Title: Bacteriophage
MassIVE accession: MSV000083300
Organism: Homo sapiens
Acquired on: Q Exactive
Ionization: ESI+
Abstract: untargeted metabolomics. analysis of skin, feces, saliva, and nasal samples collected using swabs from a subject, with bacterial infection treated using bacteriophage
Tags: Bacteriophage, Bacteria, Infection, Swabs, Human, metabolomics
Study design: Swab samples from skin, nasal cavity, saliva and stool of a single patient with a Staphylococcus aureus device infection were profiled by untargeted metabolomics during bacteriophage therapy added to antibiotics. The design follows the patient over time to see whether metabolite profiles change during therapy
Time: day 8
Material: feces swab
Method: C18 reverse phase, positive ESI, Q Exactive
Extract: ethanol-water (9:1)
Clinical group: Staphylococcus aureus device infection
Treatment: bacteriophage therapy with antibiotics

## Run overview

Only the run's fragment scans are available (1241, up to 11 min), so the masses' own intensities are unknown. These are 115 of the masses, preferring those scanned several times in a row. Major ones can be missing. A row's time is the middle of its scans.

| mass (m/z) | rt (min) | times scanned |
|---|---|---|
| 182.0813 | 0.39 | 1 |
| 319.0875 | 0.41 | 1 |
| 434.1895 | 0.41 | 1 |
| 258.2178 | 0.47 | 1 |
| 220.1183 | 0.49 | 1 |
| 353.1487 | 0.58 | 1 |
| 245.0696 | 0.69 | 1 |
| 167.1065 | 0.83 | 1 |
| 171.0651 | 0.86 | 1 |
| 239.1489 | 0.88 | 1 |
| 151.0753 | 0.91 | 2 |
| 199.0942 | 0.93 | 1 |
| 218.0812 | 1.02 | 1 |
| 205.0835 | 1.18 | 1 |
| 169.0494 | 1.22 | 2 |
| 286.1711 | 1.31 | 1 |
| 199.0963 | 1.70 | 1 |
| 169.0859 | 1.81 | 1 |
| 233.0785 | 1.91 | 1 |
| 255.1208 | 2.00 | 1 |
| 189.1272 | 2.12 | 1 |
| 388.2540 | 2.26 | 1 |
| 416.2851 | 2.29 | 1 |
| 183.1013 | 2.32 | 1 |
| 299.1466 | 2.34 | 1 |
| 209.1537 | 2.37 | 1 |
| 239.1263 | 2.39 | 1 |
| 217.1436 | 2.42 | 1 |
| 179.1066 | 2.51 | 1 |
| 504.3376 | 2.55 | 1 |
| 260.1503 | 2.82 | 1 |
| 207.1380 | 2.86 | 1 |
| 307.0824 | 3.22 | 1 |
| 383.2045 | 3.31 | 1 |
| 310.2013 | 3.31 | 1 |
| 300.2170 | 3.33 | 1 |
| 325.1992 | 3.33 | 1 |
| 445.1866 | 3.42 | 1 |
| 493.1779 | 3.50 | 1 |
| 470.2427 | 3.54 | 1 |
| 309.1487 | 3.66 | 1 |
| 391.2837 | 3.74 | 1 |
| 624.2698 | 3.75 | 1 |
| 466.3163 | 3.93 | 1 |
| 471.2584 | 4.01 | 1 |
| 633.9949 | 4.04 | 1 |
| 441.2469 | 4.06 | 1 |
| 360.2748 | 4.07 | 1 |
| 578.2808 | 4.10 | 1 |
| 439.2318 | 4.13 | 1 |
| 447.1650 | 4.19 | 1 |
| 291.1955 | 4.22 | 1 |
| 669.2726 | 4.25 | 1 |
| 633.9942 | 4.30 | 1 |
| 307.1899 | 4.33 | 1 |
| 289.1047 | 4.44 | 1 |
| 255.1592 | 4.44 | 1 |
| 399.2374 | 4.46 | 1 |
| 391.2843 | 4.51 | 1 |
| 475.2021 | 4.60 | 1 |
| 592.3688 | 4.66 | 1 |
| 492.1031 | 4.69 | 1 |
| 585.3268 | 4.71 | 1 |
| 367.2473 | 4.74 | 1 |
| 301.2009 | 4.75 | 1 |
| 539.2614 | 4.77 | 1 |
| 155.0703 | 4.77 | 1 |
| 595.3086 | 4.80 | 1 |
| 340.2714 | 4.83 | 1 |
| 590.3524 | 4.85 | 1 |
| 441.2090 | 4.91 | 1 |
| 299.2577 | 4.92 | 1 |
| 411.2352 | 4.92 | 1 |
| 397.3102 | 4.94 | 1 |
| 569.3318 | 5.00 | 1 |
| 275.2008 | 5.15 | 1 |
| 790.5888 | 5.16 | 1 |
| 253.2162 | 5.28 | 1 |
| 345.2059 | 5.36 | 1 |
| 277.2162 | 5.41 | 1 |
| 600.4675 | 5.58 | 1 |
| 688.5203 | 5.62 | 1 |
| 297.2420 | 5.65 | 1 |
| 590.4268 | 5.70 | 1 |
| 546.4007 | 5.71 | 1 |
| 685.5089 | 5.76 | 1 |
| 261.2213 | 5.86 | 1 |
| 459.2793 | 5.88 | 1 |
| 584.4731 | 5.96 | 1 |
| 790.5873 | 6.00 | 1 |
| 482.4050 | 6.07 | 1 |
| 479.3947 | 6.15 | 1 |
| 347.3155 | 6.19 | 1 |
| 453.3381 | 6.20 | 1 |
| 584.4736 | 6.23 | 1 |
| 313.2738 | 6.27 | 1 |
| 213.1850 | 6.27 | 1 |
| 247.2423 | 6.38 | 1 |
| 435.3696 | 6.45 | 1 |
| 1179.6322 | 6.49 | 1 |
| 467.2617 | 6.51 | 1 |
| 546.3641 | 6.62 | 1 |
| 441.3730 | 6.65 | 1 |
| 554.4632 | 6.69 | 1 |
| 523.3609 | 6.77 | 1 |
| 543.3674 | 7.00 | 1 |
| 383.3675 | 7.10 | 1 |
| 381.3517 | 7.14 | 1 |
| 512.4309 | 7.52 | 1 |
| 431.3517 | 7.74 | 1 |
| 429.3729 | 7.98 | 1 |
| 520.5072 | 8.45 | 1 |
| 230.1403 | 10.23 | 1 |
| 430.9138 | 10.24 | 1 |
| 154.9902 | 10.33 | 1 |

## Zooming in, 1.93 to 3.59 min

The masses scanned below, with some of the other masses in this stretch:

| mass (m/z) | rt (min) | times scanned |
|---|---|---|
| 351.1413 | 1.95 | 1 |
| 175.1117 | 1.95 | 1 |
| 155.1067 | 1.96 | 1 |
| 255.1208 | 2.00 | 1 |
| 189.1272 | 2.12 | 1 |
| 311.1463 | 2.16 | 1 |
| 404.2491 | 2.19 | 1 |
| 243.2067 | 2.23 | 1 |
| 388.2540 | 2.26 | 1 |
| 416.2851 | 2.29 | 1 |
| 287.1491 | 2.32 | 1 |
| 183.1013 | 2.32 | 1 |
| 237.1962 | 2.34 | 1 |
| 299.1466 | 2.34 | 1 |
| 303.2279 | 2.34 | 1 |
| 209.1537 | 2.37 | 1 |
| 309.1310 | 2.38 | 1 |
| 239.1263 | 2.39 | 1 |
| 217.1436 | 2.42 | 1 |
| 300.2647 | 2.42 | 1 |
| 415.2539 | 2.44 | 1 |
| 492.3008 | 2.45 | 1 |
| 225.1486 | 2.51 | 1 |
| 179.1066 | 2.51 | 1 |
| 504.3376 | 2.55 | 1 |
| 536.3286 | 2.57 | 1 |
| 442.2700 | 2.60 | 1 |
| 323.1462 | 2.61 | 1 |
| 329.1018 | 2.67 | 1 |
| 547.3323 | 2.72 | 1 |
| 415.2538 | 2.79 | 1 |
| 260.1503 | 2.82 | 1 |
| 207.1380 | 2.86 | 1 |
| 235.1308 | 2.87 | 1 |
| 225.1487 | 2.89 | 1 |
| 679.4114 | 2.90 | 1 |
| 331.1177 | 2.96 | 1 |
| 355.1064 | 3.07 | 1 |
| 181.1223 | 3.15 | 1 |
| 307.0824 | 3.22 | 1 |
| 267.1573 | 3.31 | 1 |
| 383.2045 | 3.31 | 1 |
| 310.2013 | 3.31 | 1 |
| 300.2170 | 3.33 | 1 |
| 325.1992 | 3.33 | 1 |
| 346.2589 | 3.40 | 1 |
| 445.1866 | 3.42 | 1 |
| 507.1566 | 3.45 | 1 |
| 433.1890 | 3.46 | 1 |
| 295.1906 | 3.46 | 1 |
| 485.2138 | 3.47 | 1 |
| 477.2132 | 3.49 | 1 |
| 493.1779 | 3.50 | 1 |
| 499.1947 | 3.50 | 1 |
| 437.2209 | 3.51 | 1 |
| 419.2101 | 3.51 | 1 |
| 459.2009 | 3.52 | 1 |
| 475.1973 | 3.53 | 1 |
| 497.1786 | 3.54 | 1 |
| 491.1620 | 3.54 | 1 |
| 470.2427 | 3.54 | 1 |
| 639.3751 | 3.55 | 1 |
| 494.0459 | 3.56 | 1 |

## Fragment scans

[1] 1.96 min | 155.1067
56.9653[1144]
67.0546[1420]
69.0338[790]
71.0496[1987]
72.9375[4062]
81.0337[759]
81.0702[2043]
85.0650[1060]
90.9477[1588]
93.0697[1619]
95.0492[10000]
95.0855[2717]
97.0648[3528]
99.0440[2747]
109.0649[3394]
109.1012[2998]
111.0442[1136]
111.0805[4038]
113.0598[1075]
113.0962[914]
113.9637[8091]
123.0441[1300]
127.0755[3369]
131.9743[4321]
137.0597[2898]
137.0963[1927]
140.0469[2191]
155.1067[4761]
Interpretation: Ion C9H15O2+, likely [M+H]+ of C9H14O2; structure open. Estimated probability 0.88.
Peaks: 67.0546: C5H7+ (loss of C4H8O2); 69.0338: C4H5O+ (loss of C5H10O); 71.0496: C4H7O+ (loss of C5H8O); 81.0337: C5H5O+ (loss of C4H10O); 81.0702: C6H9+ (loss of C3H6O2); 85.0650: C5H9O+ (loss of C4H6O); 93.0697: C7H9+ (loss of C2H6O2); 95.0492: C6H7O+ (loss of C3H8O); 95.0855: C7H11+ (loss of C2H4O2); 97.0648: C6H9O+ (loss of C3H6O); 99.0440: C5H7O2+ (loss of C4H8); 109.0649: C7H9O+ (loss of C2H6O); 109.1012: C8H13+ (loss of CH2O2); 111.0442: C6H7O2+ (loss of C3H8); 111.0805: C7H11O+ (loss of C2H4O); 113.0598: C6H9O2+ (loss of C3H6); 113.0962: C7H13O+ (loss of C2H2O); 127.0755: C7H11O2+ (loss of C2H4); 137.0963: C9H13O+ (loss of H2O); 155.1067: precursor

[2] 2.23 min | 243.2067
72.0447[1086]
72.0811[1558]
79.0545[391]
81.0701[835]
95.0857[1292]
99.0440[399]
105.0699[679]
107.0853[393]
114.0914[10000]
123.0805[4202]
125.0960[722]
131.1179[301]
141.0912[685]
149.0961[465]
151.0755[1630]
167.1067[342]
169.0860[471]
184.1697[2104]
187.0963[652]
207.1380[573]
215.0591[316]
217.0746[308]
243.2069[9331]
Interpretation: [M+H]+ of C13H26N2O2; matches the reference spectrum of C(CC)CCCC(=O)NCCCCNC(C)=O. Regioisomers cannot be ruled out by MS2.
Peaks: 72.0447: C3H6NO+; 72.0811: C4H10N+; 79.0545: C6H7+; 81.0701: C6H9+; 95.0857: C7H11+; 99.0440: C5H7O2+; 105.0699: C8H9+; 107.0853: C8H11+; 114.0914: C6H12NO+; 123.0805: C8H11O+; 125.0960: C8H13O+; 131.1179: C6H15N2O+; 141.0912: C8H13O2+; 184.1697: C11H22NO+ (loss of C2H5NO); 243.2069: precursor

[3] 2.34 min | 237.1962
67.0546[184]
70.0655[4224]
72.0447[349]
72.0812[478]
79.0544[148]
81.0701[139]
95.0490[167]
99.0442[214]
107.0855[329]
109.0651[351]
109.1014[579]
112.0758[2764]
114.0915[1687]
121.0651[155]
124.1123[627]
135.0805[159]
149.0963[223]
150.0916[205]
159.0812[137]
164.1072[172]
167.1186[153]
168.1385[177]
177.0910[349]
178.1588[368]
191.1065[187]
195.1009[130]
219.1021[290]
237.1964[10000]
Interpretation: Best ion formula, uncertain: C14H25N2O+. Estimated probability 0.74.
Peaks: 67.0546: C5H7+; 70.0655: C4H8N+; 72.0447: C3H6NO+; 72.0812: C4H10N+; 107.0855: C8H11+; 109.0651: C7H9O+; 109.1014: C8H13+; 112.0758: C6H10NO+; 114.0915: C6H12NO+; 124.1123: C8H14N+; 149.0963: C10H13O+ (loss of C4H12N2); 150.0916: C9H12NO+ (loss of C5H13N); 164.1072: C10H14NO+ (loss of C4H11N); 168.1385: C10H18NO+ (loss of C4H7N); 178.1588: C12H20N+ (loss of C2H5NO); 237.1964: precursor

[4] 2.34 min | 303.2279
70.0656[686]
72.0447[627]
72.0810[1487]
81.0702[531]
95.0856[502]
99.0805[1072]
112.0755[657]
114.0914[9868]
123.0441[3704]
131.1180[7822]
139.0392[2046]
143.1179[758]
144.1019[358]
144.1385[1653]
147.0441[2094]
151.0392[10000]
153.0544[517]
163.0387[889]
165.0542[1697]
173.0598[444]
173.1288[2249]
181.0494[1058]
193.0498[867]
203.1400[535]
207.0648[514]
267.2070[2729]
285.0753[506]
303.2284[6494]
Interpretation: Mass differences fit 2 H2O to 267.2070. Small ions: 173.1288 C8H17N2O2+, 144.1385 C8H18NO+, 143.1179 C7H15N2O+, 131.1180 C6H15N2O+, 114.0914 C6H12NO+, 112.0755 C6H10NO+, 99.0805 C6H11O+, 95.0856 C7H11+, 81.0702 C6H9+, 72.0810 C4H10N+, 72.0447 C3H6NO+, 70.0656 C4H8N+.

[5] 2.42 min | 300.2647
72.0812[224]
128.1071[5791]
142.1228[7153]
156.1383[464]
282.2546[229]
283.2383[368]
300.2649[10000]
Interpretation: Ion formula C16H34N3O2+; adduct and structure open. Estimated probability 0.92.
Peaks: 128.1071: C7H14NO+; 142.1228: C8H16NO+; 156.1383: C9H18NO+; 283.2383: C16H31N2O2+ (loss of NH3); 300.2649: precursor

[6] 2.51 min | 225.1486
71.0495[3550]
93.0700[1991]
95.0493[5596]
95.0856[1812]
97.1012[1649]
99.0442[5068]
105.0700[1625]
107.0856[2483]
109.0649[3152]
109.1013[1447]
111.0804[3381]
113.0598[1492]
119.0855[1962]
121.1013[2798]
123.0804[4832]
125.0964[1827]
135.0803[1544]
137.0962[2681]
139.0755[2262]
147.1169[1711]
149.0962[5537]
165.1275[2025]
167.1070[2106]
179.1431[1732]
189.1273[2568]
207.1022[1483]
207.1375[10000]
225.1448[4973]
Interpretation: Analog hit: 2-(6-hydroxy-6-methyloctyl)-2H-furan-5-one | CCC(C)(O)CCCCCC1C=CC(=O)O1 | [M+H-H2O]+ | delta +15.9949 | +O. Ion formula C13H21O3+. The link is tentative.
Peaks: 71.0495: C4H7O+; 93.0700: C7H9+; 95.0493: C6H7O+; 95.0856: C7H11+; 97.1012: C7H13+; 99.0442: C5H7O2+; 105.0700: C8H9+; 107.0856: C8H11+; 109.0649: C7H9O+; 109.1013: C8H13+; 111.0804: C7H11O+; 113.0598: C6H9O2+; 119.0855: C9H11+; 121.1013: C9H13+; 123.0804: C8H11O+; 125.0964: C8H13O+; 135.0803: C9H11O+ (loss of C4H10O2); 137.0962: C9H13O+ (loss of C4H8O2); 139.0755: C8H11O2+ (loss of C5H10O); 147.1169: C11H15+ (loss of C2H6O3); 149.0962: C10H13O+ (loss of C3H8O2); 165.1275: C11H17O+ (loss of C2H4O2); 167.1070: C10H15O2+ (loss of C3H6O); 179.1431: C12H19O+ (loss of CH2O2); 189.1273: C13H17O+ (loss of 2 H2O); 207.1375: C13H19O2+ (loss of H2O)

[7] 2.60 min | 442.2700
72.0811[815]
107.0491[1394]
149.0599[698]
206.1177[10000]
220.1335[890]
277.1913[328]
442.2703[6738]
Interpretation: Ion C25H36N3O4+, likely [M+H]+ of C25H35N3O4; structure open. Estimated probability 0.96. Class: Phenols.
Possible structures for C25H35N3O4 [M+H]+ (probability): 17% NCCCCN(CCCNC(=O)CCc1ccc(O)cc1)C(=O)CCc1ccc(O)cc1 (in silico); 3% O=C(CCc1ccc(O)cc1)NCCCCNCCCNC(=O)CCc1ccc(O)cc1 (in silico); 80% none of these
Peaks: 72.0811: C4H10N+; 107.0491: C7H7O+; 149.0599: C9H9O2+; 206.1177: C12H16NO2+; 220.1335: C13H18NO2+; 442.2703: precursor

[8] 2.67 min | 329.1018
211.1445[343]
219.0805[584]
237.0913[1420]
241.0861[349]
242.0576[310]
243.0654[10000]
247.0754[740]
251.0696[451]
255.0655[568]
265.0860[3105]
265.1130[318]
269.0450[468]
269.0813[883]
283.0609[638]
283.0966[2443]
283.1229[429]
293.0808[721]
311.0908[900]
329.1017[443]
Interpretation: Ion C18H17O6+, likely [M+H]+ of C18H16O6; structure open. Estimated probability 0.84.
Peaks: 219.0805: C16H11O+; 237.0913: C16H13O2+ (loss of C2H4O4); 243.0654: C14H11O4+ (loss of C4H6O2); 247.0754: C17H11O2+; 251.0696: C16H11O3+ (loss of C2H6O3); 255.0655: C15H11O4+ (loss of C3H6O2); 265.0860: C17H13O3+ (loss of CH2O2 + H2O); 269.0450: C15H9O5+ (loss of C3H8O); 269.0813: C16H13O4+ (loss of C2H4O2); 283.0609: C16H11O5+ (loss of C2H6O); 283.0966: C17H15O4+ (loss of CH2O2); 293.0808: C18H13O4+ (loss of 2 H2O); 311.0908: C18H15O5+ (loss of H2O); 329.1017: precursor

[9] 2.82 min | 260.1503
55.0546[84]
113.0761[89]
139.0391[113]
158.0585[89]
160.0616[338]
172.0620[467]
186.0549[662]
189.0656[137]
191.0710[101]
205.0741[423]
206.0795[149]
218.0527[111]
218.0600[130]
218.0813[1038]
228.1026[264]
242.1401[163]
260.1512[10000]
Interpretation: Mass differences fit H2O to 242.1401. Small ions: 172.0620 C8H6N5+, 160.0616 C7H6N5+, 55.0546 C4H7+.

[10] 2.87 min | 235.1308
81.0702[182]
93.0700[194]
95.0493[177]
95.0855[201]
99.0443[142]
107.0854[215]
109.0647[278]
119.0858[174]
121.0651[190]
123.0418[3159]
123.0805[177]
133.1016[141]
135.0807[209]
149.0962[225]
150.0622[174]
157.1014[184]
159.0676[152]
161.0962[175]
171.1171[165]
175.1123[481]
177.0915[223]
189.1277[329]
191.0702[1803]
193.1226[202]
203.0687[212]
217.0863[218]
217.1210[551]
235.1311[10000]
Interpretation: Best ion formula, uncertain: C12H20NaO3+. Another ion of the same compound would help confirm this. Estimated probability 0.88.
Peaks: 81.0702: C6H9+; 93.0700: C7H9+; 95.0493: C6H7O+; 95.0855: C7H11+; 99.0443: C5H7O2+; 107.0854: C8H11+; 109.0647: C7H9O+; 119.0858: C9H11+; 121.0651: C8H9O+; 123.0418: C5H8NaO2+; 123.0805: C8H11O+; 133.1016: C10H13+; 135.0807: C9H11O+; 149.0962: C10H13O+; 157.1014: C12H13+; 161.0962: C11H13O+; 175.1123: C12H15O+; 193.1226: C12H17O2+; 235.1311: precursor

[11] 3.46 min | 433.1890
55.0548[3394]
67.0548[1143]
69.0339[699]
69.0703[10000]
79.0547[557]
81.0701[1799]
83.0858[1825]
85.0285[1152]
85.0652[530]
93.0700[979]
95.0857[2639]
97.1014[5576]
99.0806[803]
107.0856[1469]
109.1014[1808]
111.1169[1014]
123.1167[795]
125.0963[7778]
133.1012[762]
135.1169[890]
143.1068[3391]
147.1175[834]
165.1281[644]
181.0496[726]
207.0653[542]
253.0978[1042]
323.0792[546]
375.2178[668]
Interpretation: Ranked ion formulas (unconfirmed): C22H30N2O5P+ 0.61. The first would be C22H29N2O5P as [M+H]+. Assuming C22H30N2O5P+: assigned product ions: 323.0792 C14H16N2O5P+, 253.0978 C15H13N2O2+, 165.1281 C11H17O+, 147.1175 C11H15+, 143.1068 C8H15O2+, 135.1169 C10H15+, 133.1012 C10H13+, 125.0963 C8H13O+, 123.1167 C9H15+, 111.1169 C8H15+, 109.1014 C8H13+, 107.0856 C8H11+, 99.0806 C6H11O+, 97.1014 C7H13+, 95.0857 C7H11+, 93.0700 C7H9+, 85.0652 C5H9O+, 85.0285 C4H5O2+, 83.0858 C6H11+, 81.0701 C6H9+, 79.0547 C6H7+, 69.0703 C5H9+, 69.0339 C4H5O+, 67.0548 C5H7+, 55.0548 C4H7+.

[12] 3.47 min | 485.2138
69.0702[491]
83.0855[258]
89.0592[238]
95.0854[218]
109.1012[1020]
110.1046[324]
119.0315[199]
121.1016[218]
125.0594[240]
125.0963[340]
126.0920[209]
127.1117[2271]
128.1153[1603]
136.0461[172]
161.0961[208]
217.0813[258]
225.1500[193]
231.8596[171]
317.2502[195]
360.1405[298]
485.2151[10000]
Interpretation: Ion formula C25H34NaO8+; adduct and structure open. This scan alone may not settle the call. Estimated probability 0.94.
Peaks: 69.0702: C5H9+; 83.0855: C6H11+; 89.0592: C4H9O2+; 95.0854: C7H11+; 109.1012: C8H13+; 121.1016: C9H13+; 125.0594: C7H9O2+; 125.0963: C8H13O+; 127.1117: C8H15O+; 161.0961: C11H13O+; 485.2151: precursor

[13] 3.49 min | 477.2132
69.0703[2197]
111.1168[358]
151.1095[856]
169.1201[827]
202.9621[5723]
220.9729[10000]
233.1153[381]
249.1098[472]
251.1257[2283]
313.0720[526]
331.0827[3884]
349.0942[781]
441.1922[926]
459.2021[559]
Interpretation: Ion C20H38NaO9S+, likely [M+Na]+ of C20H38O9S; structure open. Estimated probability 0.86. Class: Fatty Acyls.
Peaks: 69.0703: C5H9+; 151.1095: C8H16NaO+; 169.1201: C8H18NaO2+; 202.9621: C4H4NaO6S+; 220.9729: C4H6NaO7S+; 251.1257: C12H20NaO4+; 331.0827: C12H20NaO7S+; 349.0942: C12H22NaO8S+; 459.2021: C20H36NaO8S+ (loss of H2O)

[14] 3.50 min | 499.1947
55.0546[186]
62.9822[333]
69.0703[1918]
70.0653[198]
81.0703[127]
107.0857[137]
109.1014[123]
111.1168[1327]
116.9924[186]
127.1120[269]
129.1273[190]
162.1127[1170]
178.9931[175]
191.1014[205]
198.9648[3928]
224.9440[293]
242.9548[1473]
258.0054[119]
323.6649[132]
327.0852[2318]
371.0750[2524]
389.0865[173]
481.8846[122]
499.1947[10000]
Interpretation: Appears at about the same time as scan 13, and together they fit one molecule, C20H38O9S, as [M+Na]+ there and [M+2Na-H]+ here. Without that clue: Small ions: 162.1127 C7H16NO3+, 127.1120 C8H15O+, 111.1168 C8H15+, 70.0653 C4H8N+, 69.0703 C5H9+.

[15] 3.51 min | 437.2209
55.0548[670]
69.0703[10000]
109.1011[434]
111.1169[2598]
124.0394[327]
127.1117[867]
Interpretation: Small ions: 127.1117 C8H15O+, 111.1169 C8H15+, 69.0703 C5H9+, 55.0548 C4H7+.

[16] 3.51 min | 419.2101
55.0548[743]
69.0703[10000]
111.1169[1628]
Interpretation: Small ions: 111.1169 C8H15+, 69.0703 C5H9+, 55.0548 C4H7+. Ranked ion formulas (unconfirmed): C20H35O7S+ 0.21.

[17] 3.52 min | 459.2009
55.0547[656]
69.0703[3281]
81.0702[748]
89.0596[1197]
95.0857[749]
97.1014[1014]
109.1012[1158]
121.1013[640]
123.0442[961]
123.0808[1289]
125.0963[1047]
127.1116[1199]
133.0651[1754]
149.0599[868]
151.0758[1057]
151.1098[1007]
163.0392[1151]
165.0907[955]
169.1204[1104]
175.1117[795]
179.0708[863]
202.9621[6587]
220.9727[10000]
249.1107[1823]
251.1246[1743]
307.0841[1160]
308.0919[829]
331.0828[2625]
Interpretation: Best ion formula, uncertain: C20H36NaO8S+. Another ion of the same compound would help confirm this. Estimated probability 0.69.
Peaks: 55.0547: C4H7+; 69.0703: C5H9+; 81.0702: C6H9+; 89.0596: C4H9O2+; 95.0857: C7H11+; 97.1014: C7H13+; 109.1012: C8H13+; 121.1013: C9H13+; 123.0442: C7H7O2+; 123.0808: C8H11O+; 125.0963: C8H13O+; 127.1116: C8H15O+; 133.0651: C9H9O+; 149.0599: C9H9O2+; 151.0758: C9H11O2+; 151.1098: C8H16NaO+; 163.0392: C9H7O3+; 165.0907: C10H13O2+; 169.1204: C8H18NaO2+; 175.1117: C12H15O+; 179.0708: C10H11O3+; 202.9621: C4H4NaO6S+; 220.9727: C4H6NaO7S+; 249.1107: C12H18NaO4+; 251.1246: C12H20NaO4+; 307.0841: C12H19O7S+; 331.0828: C12H20NaO7S+

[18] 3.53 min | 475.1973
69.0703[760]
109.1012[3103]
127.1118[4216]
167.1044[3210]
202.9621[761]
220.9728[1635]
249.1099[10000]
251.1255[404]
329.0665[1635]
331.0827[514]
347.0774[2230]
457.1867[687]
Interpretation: Best ion formula, uncertain: C20H36NaO9S+. Estimated probability 0.76.
Peaks: 69.0703: C5H9+; 109.1012: C8H13+; 127.1118: C8H15O+; 167.1044: C8H16NaO2+; 202.9621: C4H4NaO6S+; 220.9728: C4H6NaO7S+; 249.1099: C12H18NaO4+; 251.1255: C12H20NaO4+; 329.0665: C12H18NaO7S+; 331.0827: C12H20NaO7S+; 347.0774: C12H20NaO8S+; 457.1867: C20H34NaO8S+ (loss of H2O)

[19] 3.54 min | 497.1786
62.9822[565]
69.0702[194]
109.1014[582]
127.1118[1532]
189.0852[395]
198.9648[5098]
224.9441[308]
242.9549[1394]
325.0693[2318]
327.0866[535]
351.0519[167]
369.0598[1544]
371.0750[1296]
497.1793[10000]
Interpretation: Small ions: 127.1118 C8H15O+, 109.1014 C8H13+.

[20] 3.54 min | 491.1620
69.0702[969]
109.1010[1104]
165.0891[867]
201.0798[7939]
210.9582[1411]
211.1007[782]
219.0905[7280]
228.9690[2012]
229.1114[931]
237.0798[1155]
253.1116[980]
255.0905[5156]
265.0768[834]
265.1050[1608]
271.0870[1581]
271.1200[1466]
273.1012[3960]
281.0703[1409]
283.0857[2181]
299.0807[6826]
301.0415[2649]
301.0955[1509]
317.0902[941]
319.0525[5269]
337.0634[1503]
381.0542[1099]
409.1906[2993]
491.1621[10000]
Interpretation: Small ions: 109.1010 C8H13+, 69.0702 C5H9+.

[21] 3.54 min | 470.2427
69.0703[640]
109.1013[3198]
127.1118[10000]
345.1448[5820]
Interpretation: Best ion formula, uncertain: C20H40NO9S+. Another ion of the same compound would help confirm this. Estimated probability 0.73.
Peaks: 69.0703: C5H9+; 109.1013: C8H13+; 127.1118: C8H15O+

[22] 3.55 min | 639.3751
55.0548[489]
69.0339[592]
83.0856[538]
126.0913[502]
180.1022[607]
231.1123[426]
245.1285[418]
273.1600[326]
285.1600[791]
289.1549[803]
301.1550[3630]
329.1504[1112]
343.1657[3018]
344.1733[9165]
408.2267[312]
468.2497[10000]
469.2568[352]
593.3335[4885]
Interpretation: Best ion formula, uncertain: C35H51N4O7+. Estimated probability 0.77. Class: Tetrapyrroles and derivatives.
Peaks: 55.0548: C4H7+; 69.0339: C4H5O+; 83.0856: C6H11+; 126.0913: C7H12NO+; 180.1022: C10H14NO2+; 231.1123: C13H15N2O2+; 245.1285: C14H17N2O2+; 285.1600: C17H21N2O2+; 289.1549: C16H21N2O3+; 301.1550: C17H21N2O3+; 329.1504: C18H21N2O4+; 343.1657: C19H23N2O4+; 344.1733: C19H24N2O4+•; 468.2497: C26H34N3O5+; 593.3335: C33H45N4O6+ (loss of C2H6O)

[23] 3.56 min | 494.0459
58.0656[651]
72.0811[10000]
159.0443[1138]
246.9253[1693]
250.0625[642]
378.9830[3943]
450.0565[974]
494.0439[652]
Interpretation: Small ions: 72.0811 C4H10N+, 58.0656 C3H8N+. Ranked ion formulas (unconfirmed): C18H18NNaO12P+ 0.25.

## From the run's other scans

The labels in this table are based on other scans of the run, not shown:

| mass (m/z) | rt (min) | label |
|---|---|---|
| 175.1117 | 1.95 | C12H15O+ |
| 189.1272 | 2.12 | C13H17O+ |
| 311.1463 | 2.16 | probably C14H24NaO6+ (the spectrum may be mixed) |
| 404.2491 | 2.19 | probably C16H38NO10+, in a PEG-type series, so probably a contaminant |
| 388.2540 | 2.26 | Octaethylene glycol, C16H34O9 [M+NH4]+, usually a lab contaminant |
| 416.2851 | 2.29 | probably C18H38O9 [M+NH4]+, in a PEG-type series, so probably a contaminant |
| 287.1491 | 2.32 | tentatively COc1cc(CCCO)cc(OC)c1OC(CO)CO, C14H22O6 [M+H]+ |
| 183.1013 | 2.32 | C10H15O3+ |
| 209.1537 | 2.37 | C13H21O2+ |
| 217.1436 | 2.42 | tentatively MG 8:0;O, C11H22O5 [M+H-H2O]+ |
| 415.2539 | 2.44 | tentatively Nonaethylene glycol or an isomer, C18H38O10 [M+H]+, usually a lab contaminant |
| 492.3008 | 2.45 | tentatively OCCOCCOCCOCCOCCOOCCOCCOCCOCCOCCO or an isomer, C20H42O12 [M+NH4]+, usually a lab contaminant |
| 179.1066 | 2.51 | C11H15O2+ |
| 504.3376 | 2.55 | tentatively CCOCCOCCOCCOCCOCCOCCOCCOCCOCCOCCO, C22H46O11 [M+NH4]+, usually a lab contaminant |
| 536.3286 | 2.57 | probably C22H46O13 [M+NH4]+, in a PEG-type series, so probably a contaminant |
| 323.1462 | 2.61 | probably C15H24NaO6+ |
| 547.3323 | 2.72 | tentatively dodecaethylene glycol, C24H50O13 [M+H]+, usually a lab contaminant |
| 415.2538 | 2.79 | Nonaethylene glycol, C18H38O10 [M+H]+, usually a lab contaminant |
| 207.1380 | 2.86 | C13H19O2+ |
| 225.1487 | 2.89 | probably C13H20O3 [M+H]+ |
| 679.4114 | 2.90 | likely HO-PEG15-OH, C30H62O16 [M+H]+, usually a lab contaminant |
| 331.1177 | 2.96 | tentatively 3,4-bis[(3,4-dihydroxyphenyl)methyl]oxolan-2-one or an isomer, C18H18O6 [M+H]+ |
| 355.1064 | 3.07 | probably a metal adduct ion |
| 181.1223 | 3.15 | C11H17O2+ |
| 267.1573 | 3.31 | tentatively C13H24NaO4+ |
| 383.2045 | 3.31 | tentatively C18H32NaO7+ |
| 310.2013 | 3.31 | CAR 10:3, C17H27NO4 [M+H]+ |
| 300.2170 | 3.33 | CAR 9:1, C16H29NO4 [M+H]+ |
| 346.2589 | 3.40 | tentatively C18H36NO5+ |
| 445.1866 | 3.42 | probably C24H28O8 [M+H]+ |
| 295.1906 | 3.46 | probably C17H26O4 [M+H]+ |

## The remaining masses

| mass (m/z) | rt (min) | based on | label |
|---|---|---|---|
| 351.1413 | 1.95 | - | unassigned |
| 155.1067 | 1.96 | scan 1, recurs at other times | probably C9H14O2 [M+H]+ (perhaps background, or a peak's tail) |
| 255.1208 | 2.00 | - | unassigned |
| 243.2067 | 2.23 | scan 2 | putatively CCCCCCC(=O)NCCCCNC(C)=O, C13H26N2O2 [M+H]+, usually a lab contaminant |
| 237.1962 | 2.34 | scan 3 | tentatively C14H25N2O+ |
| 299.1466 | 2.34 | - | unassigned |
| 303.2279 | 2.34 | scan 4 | unassigned |
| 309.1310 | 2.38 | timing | probably [M+Na]+ of the molecule that gives 287.1491 (tentatively COc1cc(CCCO)cc(OC)c1OC(CO)CO) |
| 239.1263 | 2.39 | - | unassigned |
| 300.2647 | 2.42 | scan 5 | C16H34N3O2+ |
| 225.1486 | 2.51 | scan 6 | C13H21O3+ |
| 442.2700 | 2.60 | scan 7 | probably C25H35N3O4 [M+H]+ |
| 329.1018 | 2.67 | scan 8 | probably C18H16O6 [M+H]+ |
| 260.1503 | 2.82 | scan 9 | unassigned |
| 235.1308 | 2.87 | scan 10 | tentatively C12H20NaO3+ |
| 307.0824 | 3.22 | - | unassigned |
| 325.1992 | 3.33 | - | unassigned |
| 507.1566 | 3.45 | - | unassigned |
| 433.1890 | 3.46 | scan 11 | unassigned |
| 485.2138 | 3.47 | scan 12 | probably C25H34NaO8+ |
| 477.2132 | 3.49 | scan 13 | probably C20H38O9S [M+Na]+ |
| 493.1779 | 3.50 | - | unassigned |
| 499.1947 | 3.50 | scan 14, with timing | probably [M+2Na-H]+ of the molecule that gives 477.2132 (C20H38O9S) |
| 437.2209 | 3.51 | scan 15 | unassigned |
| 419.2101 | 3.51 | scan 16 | unassigned |
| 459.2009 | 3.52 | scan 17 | tentatively C20H36NaO8S+ |
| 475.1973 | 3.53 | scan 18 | tentatively C20H36NaO9S+ |
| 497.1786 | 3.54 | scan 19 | unassigned |
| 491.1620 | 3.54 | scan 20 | unassigned |
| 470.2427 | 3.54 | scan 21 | tentatively C20H40NO9S+ |
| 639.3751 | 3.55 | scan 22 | tentatively C35H51N4O7+ |
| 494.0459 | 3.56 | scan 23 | unassigned |

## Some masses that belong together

- At 2.32 min, 2 masses probably come from one molecule, tentatively COc1cc(CCCO)cc(OC)c1OC(CO)CO (C14H22O6): 287.1491 [M+H]+ and 309.1310 [M+Na]+.
- At 3.49 min, 2 masses probably come from one molecule, C20H38O9S: 477.2132 [M+Na]+ and 499.1947 [M+2Na-H]+.